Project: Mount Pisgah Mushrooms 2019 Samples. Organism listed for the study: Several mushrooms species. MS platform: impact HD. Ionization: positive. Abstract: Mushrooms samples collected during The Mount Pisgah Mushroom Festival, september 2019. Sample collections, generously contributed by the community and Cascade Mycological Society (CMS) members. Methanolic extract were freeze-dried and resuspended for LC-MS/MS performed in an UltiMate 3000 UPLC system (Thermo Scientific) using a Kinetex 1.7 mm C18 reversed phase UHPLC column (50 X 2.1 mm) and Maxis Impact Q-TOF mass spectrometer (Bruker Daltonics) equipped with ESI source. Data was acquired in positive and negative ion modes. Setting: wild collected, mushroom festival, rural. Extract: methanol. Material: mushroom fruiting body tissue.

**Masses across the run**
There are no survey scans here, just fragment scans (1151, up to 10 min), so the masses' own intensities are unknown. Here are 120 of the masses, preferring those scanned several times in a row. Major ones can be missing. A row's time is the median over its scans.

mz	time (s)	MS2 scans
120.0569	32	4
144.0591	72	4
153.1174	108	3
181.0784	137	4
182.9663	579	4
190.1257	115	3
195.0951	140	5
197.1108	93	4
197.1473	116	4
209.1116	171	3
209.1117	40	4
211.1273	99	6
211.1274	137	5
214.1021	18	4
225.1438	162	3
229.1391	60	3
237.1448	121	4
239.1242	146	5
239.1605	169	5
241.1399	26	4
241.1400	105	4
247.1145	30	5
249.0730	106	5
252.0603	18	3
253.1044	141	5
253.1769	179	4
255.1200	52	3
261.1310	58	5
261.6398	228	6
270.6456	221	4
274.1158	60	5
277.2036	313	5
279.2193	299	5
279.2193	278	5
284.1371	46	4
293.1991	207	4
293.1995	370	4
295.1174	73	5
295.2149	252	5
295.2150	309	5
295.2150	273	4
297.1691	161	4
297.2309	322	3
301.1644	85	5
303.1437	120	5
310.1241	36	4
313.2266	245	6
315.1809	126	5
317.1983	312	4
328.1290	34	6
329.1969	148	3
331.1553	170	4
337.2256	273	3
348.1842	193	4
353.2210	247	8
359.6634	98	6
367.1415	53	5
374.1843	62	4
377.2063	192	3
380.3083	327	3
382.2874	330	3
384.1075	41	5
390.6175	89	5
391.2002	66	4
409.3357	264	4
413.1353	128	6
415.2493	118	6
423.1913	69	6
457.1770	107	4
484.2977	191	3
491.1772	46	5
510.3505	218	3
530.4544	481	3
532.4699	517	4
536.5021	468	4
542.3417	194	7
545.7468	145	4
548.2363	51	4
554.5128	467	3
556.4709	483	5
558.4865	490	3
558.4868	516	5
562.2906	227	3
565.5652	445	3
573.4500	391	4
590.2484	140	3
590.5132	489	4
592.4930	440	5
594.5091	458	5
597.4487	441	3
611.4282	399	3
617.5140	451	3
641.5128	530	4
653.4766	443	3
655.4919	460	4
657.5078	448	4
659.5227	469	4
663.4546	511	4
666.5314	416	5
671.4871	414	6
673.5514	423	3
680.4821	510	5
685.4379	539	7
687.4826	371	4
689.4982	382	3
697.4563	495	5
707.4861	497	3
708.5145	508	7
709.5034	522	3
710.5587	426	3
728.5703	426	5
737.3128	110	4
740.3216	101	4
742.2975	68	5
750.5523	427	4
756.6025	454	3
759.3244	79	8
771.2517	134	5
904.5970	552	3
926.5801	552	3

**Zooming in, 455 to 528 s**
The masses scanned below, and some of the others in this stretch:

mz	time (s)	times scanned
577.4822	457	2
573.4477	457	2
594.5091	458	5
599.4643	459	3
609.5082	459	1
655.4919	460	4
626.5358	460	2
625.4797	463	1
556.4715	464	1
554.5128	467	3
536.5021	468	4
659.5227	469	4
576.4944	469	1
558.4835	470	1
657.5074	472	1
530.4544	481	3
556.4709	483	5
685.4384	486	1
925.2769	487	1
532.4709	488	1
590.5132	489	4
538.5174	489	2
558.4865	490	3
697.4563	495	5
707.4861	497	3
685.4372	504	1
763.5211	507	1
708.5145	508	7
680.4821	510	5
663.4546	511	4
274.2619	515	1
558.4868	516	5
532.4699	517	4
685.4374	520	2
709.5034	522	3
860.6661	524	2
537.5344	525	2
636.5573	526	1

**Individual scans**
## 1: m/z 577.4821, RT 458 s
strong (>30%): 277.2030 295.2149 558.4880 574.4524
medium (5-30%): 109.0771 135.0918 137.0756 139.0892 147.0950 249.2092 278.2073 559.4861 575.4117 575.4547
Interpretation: Small ions: 135.0918 C8H11N2+. No confident formula. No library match.

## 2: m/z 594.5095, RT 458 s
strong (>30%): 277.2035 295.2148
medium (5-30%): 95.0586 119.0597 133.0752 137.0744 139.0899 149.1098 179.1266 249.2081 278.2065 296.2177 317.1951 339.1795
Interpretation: Small ions: 133.0752 C8H9N2+, 119.0597 C7H7N2+. No confident formula. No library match.

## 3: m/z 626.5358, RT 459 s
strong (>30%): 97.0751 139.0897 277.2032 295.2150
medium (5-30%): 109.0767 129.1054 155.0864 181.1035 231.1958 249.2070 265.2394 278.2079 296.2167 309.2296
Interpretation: Small ions: 109.0767 C6H9N2+, 97.0751 C5H9N2+. No confident formula. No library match.

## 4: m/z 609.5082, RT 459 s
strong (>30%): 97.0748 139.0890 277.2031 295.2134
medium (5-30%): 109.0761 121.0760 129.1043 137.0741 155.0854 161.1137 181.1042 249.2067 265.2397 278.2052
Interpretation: Small ions: 155.0854 C12H11+, 121.0760 C7H9N2+, 109.0761 C6H9N2+. No confident formula. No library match.

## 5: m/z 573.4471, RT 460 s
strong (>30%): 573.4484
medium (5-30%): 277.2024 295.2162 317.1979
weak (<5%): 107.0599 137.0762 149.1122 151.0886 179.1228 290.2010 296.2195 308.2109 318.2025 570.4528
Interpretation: Small ions: 107.0599 C6H7N2+. No confident formula. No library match.

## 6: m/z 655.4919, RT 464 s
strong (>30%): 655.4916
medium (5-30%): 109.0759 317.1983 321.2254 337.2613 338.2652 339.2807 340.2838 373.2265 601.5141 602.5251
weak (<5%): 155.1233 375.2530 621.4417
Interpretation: Small ions: 109.0759 C6H9N2+. No confident formula. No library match.

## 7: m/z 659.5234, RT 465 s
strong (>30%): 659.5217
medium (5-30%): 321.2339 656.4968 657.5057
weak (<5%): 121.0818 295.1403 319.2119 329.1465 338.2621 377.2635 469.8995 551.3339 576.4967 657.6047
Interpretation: Likely inorganic or metal-containing ion. This scan alone may not settle the call.

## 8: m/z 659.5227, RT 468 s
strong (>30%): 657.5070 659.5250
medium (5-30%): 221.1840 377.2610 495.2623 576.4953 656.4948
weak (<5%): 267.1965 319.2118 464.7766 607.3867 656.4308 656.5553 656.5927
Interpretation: Likely inorganic or metal-containing ion. This scan alone may not settle the call.

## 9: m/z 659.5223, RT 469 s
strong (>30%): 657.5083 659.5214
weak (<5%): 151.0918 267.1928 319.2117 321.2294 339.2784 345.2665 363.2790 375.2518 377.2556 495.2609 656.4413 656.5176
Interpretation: Likely inorganic or metal-containing ion. This scan alone may not settle the call.

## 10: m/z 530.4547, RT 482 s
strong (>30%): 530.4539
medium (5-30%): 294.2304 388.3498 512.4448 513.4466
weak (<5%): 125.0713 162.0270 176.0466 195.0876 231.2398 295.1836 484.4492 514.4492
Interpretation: Mass differences fit H2O to 512.4448. Small ions: 125.0713 C6H9N2O+. No confident formula. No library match.

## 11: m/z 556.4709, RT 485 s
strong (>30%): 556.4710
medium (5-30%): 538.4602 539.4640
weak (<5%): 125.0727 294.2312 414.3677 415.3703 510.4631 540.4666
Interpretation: Mass differences fit H2O to 538.4602. Tentative formulas, best first: C31H62N3O5+, score 0.12. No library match.

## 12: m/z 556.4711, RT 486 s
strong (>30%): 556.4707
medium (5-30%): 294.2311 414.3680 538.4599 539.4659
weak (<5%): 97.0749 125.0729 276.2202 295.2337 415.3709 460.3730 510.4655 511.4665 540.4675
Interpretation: Mass differences fit H2O to 538.4599. Tentative formulas, best first: C31H62N3O5+, score 0.11. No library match.

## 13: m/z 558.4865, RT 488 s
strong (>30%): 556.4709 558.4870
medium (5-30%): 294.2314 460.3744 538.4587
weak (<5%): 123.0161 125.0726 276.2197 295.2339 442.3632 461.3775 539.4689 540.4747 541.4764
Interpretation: Mass differences fit H2O to 540.4747. Tentative formulas, best first: C31H64N3O5+, score 0.08. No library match.

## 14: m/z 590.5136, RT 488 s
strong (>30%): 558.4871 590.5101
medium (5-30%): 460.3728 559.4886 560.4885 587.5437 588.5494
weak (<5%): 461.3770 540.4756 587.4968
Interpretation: Mass differences fit CH4O to 558.4871. Tentative formulas, best first: C37H68NO4+, score 0.12. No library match.

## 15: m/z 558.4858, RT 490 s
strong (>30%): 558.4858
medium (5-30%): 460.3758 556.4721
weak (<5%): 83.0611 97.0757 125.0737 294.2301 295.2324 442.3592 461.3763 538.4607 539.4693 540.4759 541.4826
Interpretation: Mass differences fit H2O to 540.4759. Small ions: 97.0757 C5H9N2+, 83.0611 C4H7N2+. No confident formula. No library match.

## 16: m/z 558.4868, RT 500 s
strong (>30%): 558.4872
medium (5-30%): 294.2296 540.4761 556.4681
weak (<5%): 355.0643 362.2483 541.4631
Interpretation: Ion formula probably C36H64NO3+. This scan alone may not settle the call.

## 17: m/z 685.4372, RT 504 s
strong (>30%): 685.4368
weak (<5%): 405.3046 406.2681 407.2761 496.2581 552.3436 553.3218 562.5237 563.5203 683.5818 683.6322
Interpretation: Ion formula probably C42H63NaO4P+. Another ion of the same compound would help confirm this.

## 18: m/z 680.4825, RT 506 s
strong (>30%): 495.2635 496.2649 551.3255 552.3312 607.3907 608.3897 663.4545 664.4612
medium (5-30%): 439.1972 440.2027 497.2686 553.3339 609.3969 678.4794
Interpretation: Ion formula probably C42H67NO4P+.
Peak formulas, by exact mass:
  m/z 664.4612 C42H65O4P+•
  m/z 663.4545 C42H64O4P+ loss of NH3
  m/z 608.3897 C37H55NO4P+ loss of C5H12
  m/z 607.3907 C38H56O4P+ loss of C4H11N
  m/z 551.3255 C34H48O4P+ loss of C8H19N
  m/z 495.2635 C30H40O4P+ loss of C12H27N

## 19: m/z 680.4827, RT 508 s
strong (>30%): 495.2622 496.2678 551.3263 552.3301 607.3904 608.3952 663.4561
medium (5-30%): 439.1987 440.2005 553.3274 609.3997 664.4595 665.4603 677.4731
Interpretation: Ion formula probably C42H67NO4P+. Likely class: Organic phosphoric acids and derivatives.
Peak formulas, by exact mass:
  m/z 663.4561 C42H64O4P+ loss of NH3
  m/z 607.3904 C38H56O4P+ loss of C4H11N
  m/z 551.3263 C34H48O4P+ loss of C8H19N

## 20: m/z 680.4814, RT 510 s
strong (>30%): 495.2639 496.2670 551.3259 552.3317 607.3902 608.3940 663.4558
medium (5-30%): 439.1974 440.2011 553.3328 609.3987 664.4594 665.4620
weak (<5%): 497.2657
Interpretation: [M+NH4]+ of C42H63O4P, probably Tris(2,4-di-tert-butylphenyl)phosphate, CC(C)(C)c1ccc(OP(=O)(Oc2ccc(C(C)(C)C)cc2C(C)(C)C)Oc2ccc(C(C)(C)C)cc2C(C)(C)C)c(C(C)(C)C)c1.
Structure candidates for C42H63O4P [M+NH4]+, most likely first:
  Tris(2,4-di-tert-butylphenyl)phosphate, CC(C)(C)c1ccc(OP(=O)(Oc2ccc(C(C)(C)C)cc2C(C)(C)C)Oc2ccc(C(C)(C)C)cc2C(C)(C)C)c(C(C)(C)C)c1: 0.80
  other: 0.20
Peak formulas, by exact mass:
  m/z 664.4594 C42H65O4P+•
  m/z 663.4558 C42H64O4P+ loss of NH3
  m/z 607.3902 C38H56O4P+ loss of C4H11N
  m/z 551.3259 C34H48O4P+ loss of C8H19N
  m/z 495.2639 C30H40O4P+ loss of C12H27N

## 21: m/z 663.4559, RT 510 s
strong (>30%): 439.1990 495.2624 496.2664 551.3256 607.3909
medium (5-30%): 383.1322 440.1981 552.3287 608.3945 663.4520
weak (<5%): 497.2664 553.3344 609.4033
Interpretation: Appears at about the same time as scan 20, and the two masses fit one molecule, C42H63O4P, as [M+NH4]+ there and [M+H]+ here. The ion is then C42H64O4P+.

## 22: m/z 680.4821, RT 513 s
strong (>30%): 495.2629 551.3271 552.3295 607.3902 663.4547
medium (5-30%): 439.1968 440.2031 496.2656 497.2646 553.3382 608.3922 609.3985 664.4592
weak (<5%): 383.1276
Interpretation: Ion formula probably C42H67NO4P+.
Peak formulas, by exact mass:
  m/z 663.4547 C42H64O4P+ loss of NH3
  m/z 607.3902 C38H56O4P+ loss of C4H11N
  m/z 551.3271 C34H48O4P+ loss of C8H19N

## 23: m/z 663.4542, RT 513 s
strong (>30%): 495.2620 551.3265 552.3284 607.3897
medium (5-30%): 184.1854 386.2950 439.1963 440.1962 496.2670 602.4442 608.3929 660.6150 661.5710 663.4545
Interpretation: Comes out with scan 20, and the two masses fit one molecule, C42H63O4P, as [M+NH4]+ there and [M+H]+ here. The ion is then C42H64O4P+.

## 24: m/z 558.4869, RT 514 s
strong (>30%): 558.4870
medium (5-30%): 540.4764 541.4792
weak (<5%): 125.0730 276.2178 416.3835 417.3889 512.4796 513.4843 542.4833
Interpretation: Mass differences fit H2O to 540.4764. Tentative formulas, best first: C31H64N3O5+, score 0.14. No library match.

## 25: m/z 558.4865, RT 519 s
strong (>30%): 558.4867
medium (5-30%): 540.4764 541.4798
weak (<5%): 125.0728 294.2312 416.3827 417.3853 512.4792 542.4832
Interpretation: Mass differences fit H2O to 540.4764. Tentative formulas, best first: C31H64N3O5+, score 0.14. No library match.

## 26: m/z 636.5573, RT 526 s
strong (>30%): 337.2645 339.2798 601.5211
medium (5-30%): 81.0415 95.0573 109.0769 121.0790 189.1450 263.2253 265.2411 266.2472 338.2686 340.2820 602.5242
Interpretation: Ion formula probably C39H74NO5+.

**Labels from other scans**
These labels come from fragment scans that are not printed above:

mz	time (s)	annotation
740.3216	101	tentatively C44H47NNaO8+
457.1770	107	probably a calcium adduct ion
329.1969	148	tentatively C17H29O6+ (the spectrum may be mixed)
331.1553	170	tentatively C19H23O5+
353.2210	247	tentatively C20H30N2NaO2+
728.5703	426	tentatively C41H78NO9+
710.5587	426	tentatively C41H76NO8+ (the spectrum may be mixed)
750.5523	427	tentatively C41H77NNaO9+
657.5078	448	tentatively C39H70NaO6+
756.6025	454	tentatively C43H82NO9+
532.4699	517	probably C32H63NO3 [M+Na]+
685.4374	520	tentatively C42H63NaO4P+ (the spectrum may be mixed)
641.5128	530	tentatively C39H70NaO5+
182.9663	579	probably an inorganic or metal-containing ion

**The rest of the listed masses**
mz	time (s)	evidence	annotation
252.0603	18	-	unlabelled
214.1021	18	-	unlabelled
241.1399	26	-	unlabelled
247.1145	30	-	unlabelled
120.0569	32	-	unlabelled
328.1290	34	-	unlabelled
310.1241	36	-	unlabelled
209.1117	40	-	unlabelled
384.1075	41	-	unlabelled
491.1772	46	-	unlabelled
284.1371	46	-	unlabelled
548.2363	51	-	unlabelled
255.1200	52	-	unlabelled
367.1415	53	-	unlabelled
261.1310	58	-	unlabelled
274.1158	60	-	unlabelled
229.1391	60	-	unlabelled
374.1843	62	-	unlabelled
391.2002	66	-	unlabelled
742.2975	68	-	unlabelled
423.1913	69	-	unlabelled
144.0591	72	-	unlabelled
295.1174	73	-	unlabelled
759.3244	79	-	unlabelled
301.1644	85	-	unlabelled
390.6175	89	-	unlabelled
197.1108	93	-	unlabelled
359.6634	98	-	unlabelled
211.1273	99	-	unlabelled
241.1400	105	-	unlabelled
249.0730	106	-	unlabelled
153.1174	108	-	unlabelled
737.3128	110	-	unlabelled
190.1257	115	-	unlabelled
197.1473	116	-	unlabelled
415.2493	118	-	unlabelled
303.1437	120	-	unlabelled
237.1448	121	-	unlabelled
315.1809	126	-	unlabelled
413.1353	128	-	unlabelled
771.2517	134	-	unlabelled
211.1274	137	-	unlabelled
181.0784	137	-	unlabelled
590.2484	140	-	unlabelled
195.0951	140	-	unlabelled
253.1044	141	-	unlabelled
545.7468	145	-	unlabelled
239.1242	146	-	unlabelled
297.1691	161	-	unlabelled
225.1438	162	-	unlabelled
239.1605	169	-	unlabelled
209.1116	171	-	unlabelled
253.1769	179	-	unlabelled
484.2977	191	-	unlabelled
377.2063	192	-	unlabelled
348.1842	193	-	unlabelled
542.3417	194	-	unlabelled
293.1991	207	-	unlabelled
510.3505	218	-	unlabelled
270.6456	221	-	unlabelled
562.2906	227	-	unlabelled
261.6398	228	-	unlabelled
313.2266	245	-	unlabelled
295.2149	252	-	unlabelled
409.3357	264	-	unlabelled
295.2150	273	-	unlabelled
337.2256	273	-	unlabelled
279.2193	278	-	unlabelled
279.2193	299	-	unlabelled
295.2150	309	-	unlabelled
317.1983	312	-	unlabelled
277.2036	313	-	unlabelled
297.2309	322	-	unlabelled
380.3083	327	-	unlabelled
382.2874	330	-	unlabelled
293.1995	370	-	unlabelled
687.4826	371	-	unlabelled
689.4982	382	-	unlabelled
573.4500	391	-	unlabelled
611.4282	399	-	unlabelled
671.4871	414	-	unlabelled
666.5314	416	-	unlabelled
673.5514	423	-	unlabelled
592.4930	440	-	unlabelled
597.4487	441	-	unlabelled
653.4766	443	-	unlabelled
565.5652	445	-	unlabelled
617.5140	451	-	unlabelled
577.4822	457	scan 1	unlabelled
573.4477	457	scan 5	unlabelled
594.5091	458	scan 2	unlabelled
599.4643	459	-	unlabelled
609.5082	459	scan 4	unlabelled
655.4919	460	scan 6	unlabelled
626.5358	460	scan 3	unlabelled
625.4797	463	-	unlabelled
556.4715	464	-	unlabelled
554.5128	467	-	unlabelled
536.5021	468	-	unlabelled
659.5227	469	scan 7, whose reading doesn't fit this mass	unlabelled
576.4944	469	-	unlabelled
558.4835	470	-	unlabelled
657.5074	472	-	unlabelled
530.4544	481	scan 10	unlabelled
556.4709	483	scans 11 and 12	unlabelled
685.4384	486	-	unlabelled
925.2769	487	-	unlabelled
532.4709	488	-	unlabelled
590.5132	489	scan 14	unlabelled
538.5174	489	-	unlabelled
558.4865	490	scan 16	tentatively C36H64NO3+
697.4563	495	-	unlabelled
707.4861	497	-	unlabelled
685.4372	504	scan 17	tentatively C42H63NaO4P+
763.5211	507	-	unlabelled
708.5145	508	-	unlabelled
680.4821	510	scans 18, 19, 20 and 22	likely Tris(2,4-di-tert-butylphenyl)phosphate, C42H63O4P [M+NH4]+, usually a lab contaminant
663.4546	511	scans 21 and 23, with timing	probably [M+H]+ of the molecule that gives 680.4821 (likely Tris(2,4-di-tert-butylphenyl)phosphate), usually a lab contaminant
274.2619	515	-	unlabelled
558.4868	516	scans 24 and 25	unlabelled
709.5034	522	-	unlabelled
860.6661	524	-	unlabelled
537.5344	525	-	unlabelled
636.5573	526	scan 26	tentatively C39H74NO5+
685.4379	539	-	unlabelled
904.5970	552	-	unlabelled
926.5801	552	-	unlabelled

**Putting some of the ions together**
- At 510 s, 2 masses probably come from one molecule, likely Tris(2,4-di-tert-butylphenyl)phosphate (C42H63O4P), usually a lab contaminant: 680.4821 [M+NH4]+ and 663.4546 [M+H]+.